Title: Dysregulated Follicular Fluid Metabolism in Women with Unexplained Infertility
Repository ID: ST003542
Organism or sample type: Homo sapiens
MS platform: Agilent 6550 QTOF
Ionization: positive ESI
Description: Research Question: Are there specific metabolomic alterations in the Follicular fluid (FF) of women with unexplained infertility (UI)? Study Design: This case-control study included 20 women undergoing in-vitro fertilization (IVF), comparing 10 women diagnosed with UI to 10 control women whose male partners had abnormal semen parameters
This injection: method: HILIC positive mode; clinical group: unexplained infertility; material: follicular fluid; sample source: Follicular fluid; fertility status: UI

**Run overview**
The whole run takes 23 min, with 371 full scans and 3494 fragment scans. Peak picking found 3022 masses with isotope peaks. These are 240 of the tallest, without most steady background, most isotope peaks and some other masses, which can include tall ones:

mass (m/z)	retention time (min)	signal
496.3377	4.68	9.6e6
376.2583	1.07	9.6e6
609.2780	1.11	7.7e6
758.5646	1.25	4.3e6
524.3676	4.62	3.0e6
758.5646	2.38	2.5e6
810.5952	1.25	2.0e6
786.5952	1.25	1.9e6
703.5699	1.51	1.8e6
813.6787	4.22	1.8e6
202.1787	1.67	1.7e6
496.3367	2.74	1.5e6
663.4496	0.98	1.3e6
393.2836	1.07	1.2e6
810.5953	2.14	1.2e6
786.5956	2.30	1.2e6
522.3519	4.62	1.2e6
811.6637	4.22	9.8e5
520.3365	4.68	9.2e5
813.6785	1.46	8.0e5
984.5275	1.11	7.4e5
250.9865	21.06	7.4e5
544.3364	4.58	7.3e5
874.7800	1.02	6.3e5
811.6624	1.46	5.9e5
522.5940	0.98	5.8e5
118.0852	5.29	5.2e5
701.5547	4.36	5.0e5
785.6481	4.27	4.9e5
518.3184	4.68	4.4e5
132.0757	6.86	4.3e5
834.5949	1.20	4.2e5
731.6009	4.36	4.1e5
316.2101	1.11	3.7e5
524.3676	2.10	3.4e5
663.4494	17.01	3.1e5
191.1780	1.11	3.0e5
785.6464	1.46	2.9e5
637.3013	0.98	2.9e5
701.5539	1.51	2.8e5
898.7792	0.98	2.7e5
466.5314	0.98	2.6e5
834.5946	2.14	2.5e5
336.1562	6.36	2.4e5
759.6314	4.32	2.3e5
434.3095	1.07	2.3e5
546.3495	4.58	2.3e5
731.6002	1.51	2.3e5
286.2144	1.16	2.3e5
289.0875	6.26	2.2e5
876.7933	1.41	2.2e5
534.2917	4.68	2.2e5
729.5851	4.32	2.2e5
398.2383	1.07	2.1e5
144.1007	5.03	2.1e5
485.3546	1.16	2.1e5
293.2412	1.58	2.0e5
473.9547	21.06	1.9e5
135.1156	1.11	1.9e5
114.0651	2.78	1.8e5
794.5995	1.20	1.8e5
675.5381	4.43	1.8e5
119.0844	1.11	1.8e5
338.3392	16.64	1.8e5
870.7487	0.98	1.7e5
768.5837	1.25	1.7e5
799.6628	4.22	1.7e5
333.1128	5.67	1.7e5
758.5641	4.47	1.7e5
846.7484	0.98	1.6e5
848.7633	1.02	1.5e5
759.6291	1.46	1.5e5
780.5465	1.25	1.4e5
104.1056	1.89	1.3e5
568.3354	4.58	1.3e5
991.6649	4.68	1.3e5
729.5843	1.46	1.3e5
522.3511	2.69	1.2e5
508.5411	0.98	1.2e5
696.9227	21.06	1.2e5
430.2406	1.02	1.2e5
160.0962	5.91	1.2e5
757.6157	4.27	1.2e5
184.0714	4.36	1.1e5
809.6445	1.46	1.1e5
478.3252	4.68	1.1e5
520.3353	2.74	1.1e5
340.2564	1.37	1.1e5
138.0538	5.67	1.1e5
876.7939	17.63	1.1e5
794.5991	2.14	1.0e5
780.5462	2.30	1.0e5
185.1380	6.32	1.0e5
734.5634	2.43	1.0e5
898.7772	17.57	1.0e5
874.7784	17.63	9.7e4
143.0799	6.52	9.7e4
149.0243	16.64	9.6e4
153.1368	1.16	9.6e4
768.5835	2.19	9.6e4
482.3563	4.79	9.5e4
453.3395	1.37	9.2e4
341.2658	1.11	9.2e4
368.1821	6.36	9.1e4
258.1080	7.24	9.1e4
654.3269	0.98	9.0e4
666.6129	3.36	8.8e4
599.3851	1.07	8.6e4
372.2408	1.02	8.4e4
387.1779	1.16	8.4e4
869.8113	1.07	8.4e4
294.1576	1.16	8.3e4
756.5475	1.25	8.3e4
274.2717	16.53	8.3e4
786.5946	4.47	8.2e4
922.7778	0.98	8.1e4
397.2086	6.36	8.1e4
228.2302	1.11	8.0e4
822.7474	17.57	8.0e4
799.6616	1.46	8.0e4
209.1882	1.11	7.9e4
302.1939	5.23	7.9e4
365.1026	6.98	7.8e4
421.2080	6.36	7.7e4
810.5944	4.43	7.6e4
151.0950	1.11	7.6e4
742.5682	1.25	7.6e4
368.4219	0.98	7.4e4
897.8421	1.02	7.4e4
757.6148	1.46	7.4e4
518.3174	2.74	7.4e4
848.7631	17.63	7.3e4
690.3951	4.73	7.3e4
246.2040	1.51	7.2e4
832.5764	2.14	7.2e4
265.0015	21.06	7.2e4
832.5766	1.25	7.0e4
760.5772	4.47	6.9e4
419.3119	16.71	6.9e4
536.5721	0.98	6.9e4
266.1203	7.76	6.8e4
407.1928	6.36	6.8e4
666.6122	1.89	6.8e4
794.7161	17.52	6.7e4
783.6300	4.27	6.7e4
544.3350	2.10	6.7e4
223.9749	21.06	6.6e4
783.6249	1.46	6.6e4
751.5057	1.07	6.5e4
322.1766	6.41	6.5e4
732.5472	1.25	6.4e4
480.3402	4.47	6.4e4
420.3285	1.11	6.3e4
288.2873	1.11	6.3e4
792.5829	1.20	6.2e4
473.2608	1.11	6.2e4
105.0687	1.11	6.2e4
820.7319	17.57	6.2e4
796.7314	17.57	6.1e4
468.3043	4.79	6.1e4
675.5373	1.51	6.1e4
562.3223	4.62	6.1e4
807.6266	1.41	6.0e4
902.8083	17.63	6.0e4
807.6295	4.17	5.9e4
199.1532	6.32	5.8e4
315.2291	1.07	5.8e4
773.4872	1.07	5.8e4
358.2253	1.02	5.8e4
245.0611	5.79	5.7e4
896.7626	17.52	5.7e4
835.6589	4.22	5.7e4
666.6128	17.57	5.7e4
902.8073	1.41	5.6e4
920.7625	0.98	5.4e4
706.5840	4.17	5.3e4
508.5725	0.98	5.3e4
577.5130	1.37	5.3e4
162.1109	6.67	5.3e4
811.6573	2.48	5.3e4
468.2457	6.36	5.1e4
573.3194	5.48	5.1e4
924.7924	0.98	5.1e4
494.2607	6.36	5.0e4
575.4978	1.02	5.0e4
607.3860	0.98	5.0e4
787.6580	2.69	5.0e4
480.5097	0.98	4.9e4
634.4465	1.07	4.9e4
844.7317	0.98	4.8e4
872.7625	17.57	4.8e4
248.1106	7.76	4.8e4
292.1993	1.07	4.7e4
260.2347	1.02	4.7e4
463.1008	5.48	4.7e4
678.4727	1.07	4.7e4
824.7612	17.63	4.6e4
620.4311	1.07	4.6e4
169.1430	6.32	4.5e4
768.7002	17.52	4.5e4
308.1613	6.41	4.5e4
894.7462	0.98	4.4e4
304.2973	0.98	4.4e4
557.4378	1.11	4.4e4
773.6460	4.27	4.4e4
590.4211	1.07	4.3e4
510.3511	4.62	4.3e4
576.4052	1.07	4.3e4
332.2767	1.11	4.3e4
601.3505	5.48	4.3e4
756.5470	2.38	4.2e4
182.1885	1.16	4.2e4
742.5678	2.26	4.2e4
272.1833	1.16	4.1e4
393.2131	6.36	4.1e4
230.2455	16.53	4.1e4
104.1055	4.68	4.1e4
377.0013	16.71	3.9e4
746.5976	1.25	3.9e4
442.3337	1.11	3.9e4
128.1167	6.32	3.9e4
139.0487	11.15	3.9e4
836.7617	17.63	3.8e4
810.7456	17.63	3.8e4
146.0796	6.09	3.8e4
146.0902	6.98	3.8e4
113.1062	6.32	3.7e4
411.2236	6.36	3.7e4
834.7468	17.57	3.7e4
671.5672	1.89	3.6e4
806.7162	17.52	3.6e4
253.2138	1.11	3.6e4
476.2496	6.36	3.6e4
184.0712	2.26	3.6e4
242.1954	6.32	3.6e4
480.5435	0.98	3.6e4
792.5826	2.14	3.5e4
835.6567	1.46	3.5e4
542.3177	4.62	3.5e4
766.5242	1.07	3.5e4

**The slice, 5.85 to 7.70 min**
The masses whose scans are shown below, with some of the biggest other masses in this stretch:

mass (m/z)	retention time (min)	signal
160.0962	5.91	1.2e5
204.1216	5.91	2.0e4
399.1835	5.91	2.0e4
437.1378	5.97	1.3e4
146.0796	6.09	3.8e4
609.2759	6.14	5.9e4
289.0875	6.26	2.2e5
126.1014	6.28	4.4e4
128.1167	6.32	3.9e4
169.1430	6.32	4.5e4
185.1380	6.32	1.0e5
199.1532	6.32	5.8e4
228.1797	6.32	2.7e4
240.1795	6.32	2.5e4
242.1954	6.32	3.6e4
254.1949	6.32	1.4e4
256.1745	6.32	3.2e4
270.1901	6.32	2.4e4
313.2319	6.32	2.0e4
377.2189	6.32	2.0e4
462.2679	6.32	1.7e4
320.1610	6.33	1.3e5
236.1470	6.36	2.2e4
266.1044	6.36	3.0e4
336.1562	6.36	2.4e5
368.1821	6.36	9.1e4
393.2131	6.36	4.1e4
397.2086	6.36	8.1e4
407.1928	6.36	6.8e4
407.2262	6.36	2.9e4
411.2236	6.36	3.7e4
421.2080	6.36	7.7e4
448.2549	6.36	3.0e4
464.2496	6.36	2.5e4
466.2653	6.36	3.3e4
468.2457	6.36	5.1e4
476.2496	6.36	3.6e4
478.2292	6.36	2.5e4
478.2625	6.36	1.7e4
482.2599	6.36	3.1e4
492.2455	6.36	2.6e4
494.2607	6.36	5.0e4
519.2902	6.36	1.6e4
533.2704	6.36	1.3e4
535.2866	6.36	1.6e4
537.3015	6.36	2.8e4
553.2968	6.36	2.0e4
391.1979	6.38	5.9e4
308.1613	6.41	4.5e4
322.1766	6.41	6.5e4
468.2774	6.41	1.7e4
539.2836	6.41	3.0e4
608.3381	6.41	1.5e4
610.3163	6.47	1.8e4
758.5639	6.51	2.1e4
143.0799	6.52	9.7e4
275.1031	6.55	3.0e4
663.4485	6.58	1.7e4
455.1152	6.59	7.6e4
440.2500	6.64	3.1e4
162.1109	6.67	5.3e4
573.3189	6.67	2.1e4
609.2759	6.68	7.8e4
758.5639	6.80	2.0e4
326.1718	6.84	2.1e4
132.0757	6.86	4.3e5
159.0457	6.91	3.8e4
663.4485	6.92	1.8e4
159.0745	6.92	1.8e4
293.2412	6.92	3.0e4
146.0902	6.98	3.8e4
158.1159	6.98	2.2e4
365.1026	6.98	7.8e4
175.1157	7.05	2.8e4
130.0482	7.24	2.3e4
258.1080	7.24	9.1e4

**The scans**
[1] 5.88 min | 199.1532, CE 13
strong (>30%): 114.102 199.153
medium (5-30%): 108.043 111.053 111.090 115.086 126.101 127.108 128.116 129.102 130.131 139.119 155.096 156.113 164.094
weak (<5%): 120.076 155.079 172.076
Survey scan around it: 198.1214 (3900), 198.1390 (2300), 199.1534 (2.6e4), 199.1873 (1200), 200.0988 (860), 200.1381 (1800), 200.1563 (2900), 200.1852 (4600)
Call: By mass alone: 126.101 C6H12N3+.

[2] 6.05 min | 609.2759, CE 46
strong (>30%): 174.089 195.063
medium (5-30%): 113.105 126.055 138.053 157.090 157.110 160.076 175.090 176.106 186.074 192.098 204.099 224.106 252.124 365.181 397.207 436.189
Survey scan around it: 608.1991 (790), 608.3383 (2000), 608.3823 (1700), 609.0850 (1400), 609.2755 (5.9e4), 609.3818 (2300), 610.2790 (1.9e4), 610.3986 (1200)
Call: [M+H]+ of C33H40N2O9: Reserpine, COC(=O)C1C2CC3c4[nH]c5cc(OC)ccc5c4CCN3CC2CC(OC(=O)c2cc(OC)c(OC)c(OC)c2)C1OC, or an isomer much like it. Estimated probability 0.93.
Peaks: 138.053 C7H8NO2+ | 174.089 C11H12NO+ | 186.074 C8H12NO4+ | 195.063 C10H11O4+ | 365.181 C22H25N2O3+ | 397.207 C23H29N2O4+
Candidates for C33H40N2O9 [M+H]+, with the chance of each: Reserpine, COC(=O)C1C2CC3c4[nH]c5cc(OC)ccc5c4CCN3CC2CC(OC(=O)c2cc(OC)c(OC)c(OC)c2)C1OC, p=0.43 | Methoserpidine, COC(=O)C1C2CC3c4[nH]c5ccc(OC)cc5c4CCN3CC2CC(OC(=O)c2cc(OC)c(OC)c(OC)c2)C1OC, p=0.09 | not listed, p=0.48

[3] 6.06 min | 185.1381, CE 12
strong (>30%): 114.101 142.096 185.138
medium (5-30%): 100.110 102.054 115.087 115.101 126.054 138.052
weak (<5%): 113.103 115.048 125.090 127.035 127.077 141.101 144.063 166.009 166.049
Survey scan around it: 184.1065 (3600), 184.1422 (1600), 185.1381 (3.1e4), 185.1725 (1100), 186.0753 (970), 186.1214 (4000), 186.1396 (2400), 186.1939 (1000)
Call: Tentative formulas, best first: C8H17N4O+, score 0.13. By mass alone: 142.096 C6H12N3O+, 141.101 C7H13N2O+, 114.101 C5H12N3+.

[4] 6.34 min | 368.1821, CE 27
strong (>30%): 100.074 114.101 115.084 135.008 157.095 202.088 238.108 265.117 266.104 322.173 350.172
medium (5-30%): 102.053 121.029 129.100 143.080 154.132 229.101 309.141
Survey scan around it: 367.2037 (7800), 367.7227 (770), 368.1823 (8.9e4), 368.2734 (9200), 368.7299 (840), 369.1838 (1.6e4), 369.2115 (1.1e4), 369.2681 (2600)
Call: Precursor loses H2O to 350.172. By mass alone: 157.095 C7H13N2O2+, 154.132 C8H16N3+, 143.080 C6H11N2O2+, 114.101 C5H12N3+, 102.053 C4H8NO2+, 100.074 C5H10NO+.

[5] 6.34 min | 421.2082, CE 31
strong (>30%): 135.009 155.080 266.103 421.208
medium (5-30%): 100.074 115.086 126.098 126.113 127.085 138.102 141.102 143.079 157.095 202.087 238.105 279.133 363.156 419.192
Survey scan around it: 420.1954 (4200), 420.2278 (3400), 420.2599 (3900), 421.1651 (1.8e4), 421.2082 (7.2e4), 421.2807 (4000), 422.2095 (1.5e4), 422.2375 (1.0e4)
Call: By mass alone: 155.080 C7H11N2O2+, 127.085 C6H11N2O+.

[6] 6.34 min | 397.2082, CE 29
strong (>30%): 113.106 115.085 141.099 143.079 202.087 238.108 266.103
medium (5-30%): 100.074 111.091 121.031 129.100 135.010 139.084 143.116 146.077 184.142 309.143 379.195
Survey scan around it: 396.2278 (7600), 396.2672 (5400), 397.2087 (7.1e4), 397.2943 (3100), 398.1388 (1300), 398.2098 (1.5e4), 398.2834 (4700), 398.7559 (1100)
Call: By mass alone: 143.116 C7H15N2O+, 115.085 C5H11N2O+, 113.106 C6H13N2+.

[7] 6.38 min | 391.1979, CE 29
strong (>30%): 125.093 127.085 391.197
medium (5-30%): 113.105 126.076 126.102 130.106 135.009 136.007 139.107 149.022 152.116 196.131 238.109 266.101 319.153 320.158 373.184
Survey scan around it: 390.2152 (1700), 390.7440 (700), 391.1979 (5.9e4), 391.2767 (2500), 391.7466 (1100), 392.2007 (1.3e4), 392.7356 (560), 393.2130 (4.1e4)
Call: By mass alone: 152.116 C8H14N3+, 127.085 C6H11N2O+.

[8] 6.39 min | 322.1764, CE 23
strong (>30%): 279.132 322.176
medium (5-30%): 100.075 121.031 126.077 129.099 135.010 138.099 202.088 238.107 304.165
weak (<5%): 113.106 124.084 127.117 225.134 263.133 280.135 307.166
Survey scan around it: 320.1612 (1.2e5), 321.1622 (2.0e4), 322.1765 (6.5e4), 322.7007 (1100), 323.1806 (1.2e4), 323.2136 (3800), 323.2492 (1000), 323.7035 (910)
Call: Precursor loses H2O to 304.165. By mass alone: 113.106 C6H13N2+, 100.075 C5H10NO+.

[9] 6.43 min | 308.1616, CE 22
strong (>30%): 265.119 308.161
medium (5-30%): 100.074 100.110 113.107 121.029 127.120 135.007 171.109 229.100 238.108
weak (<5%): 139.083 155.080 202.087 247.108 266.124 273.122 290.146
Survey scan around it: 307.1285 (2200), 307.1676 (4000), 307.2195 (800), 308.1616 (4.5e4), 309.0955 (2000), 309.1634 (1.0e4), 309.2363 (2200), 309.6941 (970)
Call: Tentative formulas, best first: C12H26N3O4S+, score 0.12.

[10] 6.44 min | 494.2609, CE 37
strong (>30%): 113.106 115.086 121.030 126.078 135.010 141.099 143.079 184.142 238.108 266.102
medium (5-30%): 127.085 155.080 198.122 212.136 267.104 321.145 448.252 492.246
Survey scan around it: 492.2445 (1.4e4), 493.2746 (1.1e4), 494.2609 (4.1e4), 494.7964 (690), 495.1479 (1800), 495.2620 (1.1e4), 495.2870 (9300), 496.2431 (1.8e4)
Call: By mass alone: 127.085 C6H11N2O+, 115.086 C5H11N2O+, 113.106 C6H13N2+.

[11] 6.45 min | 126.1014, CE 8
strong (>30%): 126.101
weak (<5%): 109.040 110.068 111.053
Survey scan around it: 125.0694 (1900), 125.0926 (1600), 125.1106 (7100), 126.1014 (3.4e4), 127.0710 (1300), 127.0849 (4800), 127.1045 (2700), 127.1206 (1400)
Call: Ion formula C6H12N3+; adduct and structure open. A better scan would help confirm this.

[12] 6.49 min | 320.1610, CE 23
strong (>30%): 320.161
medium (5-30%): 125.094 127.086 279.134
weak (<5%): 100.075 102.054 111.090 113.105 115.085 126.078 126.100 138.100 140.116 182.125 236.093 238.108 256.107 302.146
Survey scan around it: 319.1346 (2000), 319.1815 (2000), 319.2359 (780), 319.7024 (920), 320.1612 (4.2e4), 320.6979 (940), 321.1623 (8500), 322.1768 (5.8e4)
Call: Tentative formulas, best first: C13H26N3O4S+, score 0.09. By mass alone: 127.086 C6H11N2O+, 115.085 C5H11N2O+, 102.054 C4H8NO2+, 100.075 C5H10NO+.

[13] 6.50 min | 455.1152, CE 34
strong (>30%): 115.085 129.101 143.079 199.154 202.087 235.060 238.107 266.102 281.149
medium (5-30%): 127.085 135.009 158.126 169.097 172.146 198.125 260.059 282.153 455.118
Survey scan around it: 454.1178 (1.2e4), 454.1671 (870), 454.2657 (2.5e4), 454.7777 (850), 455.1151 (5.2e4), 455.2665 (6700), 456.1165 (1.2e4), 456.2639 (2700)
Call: Tentative formulas, best first: C13H23N6O10S+, score 0.18. By mass alone: 129.101 C6H13N2O+, 127.085 C6H11N2O+, 115.085 C5H11N2O+.

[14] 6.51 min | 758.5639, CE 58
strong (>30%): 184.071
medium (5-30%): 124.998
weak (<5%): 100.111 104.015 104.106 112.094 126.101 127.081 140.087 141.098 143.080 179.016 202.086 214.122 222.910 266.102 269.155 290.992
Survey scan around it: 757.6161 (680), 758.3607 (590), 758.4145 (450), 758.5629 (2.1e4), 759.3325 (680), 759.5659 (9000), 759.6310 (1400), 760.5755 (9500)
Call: Level 3: PC 34:2 | C42H80NO8P | [M+H]+. Sum composition; the individual chains are not resolved.
Peaks: 124.998 C2H6O4P+ | 184.071 C5H15NO4P+

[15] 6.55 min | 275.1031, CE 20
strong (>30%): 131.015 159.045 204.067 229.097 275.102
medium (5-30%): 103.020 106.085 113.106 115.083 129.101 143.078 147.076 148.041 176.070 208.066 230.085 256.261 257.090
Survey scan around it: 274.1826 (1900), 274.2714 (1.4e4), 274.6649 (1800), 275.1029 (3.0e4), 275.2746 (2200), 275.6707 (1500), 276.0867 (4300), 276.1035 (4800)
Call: Precursor loses CH2O2 to 229.097. By mass alone: 129.101 C6H13N2O+, 113.106 C6H13N2+, 106.085 C4H12NO2+.

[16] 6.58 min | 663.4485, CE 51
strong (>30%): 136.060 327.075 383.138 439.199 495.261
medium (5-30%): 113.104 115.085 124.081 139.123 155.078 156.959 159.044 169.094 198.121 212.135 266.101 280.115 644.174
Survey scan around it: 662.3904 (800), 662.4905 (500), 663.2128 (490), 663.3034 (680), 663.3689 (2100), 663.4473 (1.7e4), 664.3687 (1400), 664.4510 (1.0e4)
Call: Ion formula C42H64O4P+; adduct and structure open.

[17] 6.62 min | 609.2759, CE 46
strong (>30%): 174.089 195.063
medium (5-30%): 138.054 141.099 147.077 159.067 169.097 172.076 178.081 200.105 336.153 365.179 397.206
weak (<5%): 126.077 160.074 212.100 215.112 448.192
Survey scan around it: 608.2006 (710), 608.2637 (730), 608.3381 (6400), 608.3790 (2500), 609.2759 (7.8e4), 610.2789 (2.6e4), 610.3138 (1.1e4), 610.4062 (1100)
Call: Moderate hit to Reserpine, COC(=O)C1C2CC3c4[nH]c5cc(OC)ccc5c4CCN3CC2CC(OC(=O)c2cc(OC)c(OC)c(OC)c2)C1OC; C33H40N2O9 as [M+H]+. The formula is firmer than the structure.
Peaks: 160.074 C10H10NO+ | 174.089 C11H12NO+ | 195.063 C10H11O4+ | 200.105 C13H14NO+ | 448.192 C23H30NO8+ loss of C10H11NO

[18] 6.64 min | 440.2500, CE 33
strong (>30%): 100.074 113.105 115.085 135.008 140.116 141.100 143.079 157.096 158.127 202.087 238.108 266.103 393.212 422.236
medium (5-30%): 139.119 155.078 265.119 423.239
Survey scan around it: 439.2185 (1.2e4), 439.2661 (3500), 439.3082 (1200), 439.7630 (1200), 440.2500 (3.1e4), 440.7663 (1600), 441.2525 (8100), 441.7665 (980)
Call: By mass alone: 158.127 C7H16N3O+, 115.085 C5H11N2O+, 100.074 C5H10NO+.

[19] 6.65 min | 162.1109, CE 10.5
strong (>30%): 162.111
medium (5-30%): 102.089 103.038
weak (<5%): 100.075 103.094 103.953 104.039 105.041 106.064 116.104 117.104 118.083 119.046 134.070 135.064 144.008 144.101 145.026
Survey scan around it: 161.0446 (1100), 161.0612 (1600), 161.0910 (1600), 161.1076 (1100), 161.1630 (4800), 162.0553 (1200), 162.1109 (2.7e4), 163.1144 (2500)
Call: Ion formula C7H16NO3+; adduct and structure open. A better scan would help confirm this. Estimated probability 0.98.
Peaks: 100.075 C5H10NO+ loss of C2H6O2 | 103.038 C4H7O3+ loss of C3H9N | 162.111 C7H16NO3+ precursor

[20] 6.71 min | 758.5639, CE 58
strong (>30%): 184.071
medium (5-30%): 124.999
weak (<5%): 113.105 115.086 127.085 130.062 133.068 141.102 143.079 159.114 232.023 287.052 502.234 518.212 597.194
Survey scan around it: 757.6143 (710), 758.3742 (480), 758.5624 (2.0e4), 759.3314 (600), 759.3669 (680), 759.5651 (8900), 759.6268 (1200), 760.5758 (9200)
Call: [M+H]+ of PC 34:2, C42H80NO8P (rule-based lipid annotation).
Peaks: 124.999 C2H6O4P+ | 184.071 C5H15NO4P+

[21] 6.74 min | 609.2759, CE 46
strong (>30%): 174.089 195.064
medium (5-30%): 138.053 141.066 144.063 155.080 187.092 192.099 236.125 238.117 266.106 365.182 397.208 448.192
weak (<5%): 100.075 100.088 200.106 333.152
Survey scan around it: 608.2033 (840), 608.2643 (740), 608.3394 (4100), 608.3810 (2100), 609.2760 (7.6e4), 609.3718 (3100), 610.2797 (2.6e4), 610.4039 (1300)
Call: [M+H]+ of C33H40N2O9: Reserpine, COC(=O)C1C2CC3c4[nH]c5cc(OC)ccc5c4CCN3CC2CC(OC(=O)c2cc(OC)c(OC)c(OC)c2)C1OC, or an isomer much like it. Estimated probability 0.94.
Peaks: 100.075 C5H10NO+ | 138.053 C7H8NO2+ | 144.063 C6H10NO3+ | 155.080 C7H11N2O2+ | 174.089 C11H12NO+ | 192.099 C11H14NO2+ | 195.064 C10H11O4+ | 200.106 C13H14NO+ | 236.125 C13H18NO3+ | 365.182 C22H25N2O3+ | 397.208 C23H29N2O4+ | 448.192 C23H30NO8+ loss of C10H11NO
Candidates for C33H40N2O9 [M+H]+, with the chance of each: Reserpine, COC(=O)C1C2CC3c4[nH]c5cc(OC)ccc5c4CCN3CC2CC(OC(=O)c2cc(OC)c(OC)c(OC)c2)C1OC, p=0.44 | Methoserpidine, COC(=O)C1C2CC3c4[nH]c5ccc(OC)cc5c4CCN3CC2CC(OC(=O)c2cc(OC)c(OC)c(OC)c2)C1OC, p=0.09 | not listed, p=0.47

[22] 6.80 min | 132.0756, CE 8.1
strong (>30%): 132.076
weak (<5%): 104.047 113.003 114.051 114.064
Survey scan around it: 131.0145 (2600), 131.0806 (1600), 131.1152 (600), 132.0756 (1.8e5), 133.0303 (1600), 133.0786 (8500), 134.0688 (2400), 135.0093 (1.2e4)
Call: Best ion formula, uncertain: C4H10N3O2+.

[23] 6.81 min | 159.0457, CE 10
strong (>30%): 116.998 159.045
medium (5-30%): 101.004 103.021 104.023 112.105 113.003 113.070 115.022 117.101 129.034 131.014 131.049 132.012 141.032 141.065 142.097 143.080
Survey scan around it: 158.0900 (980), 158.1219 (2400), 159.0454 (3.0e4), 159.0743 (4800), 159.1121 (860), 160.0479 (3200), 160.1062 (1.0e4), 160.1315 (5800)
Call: Precursor loses C2H4 to 131.014, CH2O to 129.034, C3H6 to 116.998, C2H6O to 113.003. By mass alone: 113.070 C5H9N2O+.

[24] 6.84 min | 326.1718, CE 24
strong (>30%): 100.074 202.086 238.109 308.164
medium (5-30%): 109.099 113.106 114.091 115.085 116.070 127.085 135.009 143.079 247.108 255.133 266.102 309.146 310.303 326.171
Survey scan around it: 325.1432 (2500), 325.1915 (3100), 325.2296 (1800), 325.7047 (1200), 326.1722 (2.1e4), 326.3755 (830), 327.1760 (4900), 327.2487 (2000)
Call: By mass alone: 127.085 C6H11N2O+, 116.070 C5H10NO2+, 113.106 C6H13N2+, 100.074 C5H10NO+.

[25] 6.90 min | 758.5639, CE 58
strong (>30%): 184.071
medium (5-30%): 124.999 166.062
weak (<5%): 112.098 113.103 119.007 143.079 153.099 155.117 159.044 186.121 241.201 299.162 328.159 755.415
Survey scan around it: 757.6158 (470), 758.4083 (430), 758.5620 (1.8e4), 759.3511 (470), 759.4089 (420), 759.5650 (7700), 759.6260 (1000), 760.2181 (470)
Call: phosphatidylcholine; PC 34:2; C42H80NO8P; [M+H]+.
Peaks: 124.999 C2H6O4P+ | 184.071 C5H15NO4P+

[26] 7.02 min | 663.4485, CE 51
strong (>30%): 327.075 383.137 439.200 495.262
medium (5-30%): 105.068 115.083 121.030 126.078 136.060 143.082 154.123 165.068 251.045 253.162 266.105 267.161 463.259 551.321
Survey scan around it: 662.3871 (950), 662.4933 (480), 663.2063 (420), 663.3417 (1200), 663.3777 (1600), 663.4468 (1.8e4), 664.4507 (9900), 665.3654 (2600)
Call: Ion formula C42H64O4P+; adduct and structure open. Estimated probability 0.97. Class: Organic phosphoric acids and derivatives.
Peaks: 105.068 C8H9+ | 165.068 C13H9+ | 251.045 C12H12O4P+ | 327.075 C18H16O4P+ | 383.137 C22H24O4P+ | 439.200 C26H32O4P+ | 495.262 C30H40O4P+ loss of C12H24 | 551.321 C34H48O4P+ loss of C8H16
Candidates for C42H63O4P [M+H]+, with the chance of each: Tris(2,4-di-tert-butylphenyl)phosphate, CC(C)(C)c1ccc(OP(=O)(Oc2ccc(C(C)(C)C)cc2C(C)(C)C)Oc2ccc(C(C)(C)C)cc2C(C)(C)C)c(C(C)(C)C)c1, p=0.10 | not listed, p=0.90

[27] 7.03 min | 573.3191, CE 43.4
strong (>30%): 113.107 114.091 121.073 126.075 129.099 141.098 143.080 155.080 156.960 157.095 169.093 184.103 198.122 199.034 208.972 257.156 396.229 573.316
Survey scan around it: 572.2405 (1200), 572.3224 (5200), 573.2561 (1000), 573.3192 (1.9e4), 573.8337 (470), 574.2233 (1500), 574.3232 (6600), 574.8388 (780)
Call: By mass alone: 155.080 C7H11N2O2+, 143.080 C6H11N2O2+.

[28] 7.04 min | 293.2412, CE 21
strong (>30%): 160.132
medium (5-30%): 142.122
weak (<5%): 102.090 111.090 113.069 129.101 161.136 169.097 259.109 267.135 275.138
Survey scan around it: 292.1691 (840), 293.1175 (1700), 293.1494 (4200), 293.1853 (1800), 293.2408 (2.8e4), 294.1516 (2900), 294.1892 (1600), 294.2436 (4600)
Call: Tentatively Edetol, CC(O)CN(CCN(CC(C)O)CC(C)O)CC(C)O (C14H32N2O4, [M+H]+). Estimated probability 0.52.
Peaks: 102.090 C5H12NO+ loss of C9H21NO3 | 111.090 C6H11N2+ | 142.122 C8H16NO+ | 160.132 C8H18NO2+ loss of C6H15NO2
Candidates for C14H32N2O4 [M+H]+, with the chance of each: Edetol, CC(O)CN(CCN(CC(C)O)CC(C)O)CC(C)O, p=0.52 | not listed, p=0.48

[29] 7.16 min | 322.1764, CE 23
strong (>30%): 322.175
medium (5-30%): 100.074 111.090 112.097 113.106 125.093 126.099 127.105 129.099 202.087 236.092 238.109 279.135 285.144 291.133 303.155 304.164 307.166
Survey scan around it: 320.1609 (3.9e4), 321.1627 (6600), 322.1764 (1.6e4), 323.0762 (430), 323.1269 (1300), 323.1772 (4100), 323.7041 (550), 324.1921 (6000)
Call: Tentative formulas, best first: C13H28N3O4S+, score 0.15. Precursor loses H2O to 304.164, CH5N to 291.133. By mass alone: 113.106 C6H13N2+.

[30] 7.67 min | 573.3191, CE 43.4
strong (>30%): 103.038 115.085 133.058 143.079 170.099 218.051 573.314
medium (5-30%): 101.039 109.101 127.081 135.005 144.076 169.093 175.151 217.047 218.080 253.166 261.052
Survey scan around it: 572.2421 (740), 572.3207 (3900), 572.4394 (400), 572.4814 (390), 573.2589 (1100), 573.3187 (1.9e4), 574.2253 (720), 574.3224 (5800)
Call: By mass alone: 115.085 C5H11N2O+, 103.038 C4H7O3+.

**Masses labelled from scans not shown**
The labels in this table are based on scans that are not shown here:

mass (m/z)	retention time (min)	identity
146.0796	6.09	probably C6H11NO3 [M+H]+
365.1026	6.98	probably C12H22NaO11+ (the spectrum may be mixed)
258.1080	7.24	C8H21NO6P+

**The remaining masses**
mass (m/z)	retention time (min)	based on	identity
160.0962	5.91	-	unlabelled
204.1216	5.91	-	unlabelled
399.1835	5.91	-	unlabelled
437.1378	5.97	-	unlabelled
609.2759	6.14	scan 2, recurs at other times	Reserpine or an isomer, C33H40N2O9 [M+H]+, often an added standard (perhaps background, or a peak's tail)
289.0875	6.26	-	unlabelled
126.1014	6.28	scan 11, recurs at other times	probably C6H12N3+ (perhaps background, or a peak's tail)
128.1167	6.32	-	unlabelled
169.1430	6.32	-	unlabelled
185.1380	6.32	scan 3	unlabelled
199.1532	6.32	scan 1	unlabelled
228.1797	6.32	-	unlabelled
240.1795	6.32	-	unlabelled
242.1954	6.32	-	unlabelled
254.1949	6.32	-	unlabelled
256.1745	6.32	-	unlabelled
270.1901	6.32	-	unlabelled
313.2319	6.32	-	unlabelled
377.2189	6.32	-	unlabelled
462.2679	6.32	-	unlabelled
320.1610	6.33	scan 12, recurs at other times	unlabelled (perhaps background, or a peak's tail)
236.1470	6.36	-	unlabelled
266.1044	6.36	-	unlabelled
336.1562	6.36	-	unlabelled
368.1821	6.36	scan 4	unlabelled
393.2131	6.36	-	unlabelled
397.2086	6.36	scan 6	unlabelled
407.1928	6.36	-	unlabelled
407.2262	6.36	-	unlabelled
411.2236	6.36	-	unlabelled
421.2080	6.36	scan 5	unlabelled
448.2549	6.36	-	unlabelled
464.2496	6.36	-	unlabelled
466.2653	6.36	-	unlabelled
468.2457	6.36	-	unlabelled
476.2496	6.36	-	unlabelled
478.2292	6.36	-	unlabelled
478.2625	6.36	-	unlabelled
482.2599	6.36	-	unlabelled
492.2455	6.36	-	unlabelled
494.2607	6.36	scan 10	unlabelled
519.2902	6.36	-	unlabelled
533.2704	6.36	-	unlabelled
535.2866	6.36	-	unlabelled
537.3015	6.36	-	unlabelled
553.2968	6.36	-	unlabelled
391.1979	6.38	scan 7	unlabelled
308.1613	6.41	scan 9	unlabelled
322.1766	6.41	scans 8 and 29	unlabelled
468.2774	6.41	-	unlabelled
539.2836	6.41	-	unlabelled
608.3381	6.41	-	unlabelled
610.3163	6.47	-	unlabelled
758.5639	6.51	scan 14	PC 34:2, C42H80NO8P [M+H]+
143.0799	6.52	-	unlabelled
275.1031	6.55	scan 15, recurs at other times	unlabelled (perhaps background, or a peak's tail)
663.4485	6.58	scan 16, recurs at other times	probably C42H64O4P+ (perhaps background, or a peak's tail)
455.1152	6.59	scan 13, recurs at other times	unlabelled (perhaps background, or a peak's tail)
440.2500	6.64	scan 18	unlabelled
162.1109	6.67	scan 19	probably C7H16NO3+
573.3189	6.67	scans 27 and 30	unlabelled
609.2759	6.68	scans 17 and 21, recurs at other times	Reserpine or an isomer, C33H40N2O9 [M+H]+, often an added standard (perhaps background, or a peak's tail)
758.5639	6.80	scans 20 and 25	PC 34:2, C42H80NO8P [M+H]+
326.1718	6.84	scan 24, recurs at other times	unlabelled (perhaps background, or a peak's tail)
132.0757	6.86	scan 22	tentatively C4H10N3O2+
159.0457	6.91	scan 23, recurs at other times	unlabelled (perhaps background, or a peak's tail)
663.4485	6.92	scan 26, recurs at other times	C42H64O4P+ (perhaps background, or a peak's tail)
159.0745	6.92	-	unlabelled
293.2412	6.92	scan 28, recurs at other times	tentatively Edetol, C14H32N2O4 [M+H]+, usually a lab contaminant (perhaps background, or a peak's tail)
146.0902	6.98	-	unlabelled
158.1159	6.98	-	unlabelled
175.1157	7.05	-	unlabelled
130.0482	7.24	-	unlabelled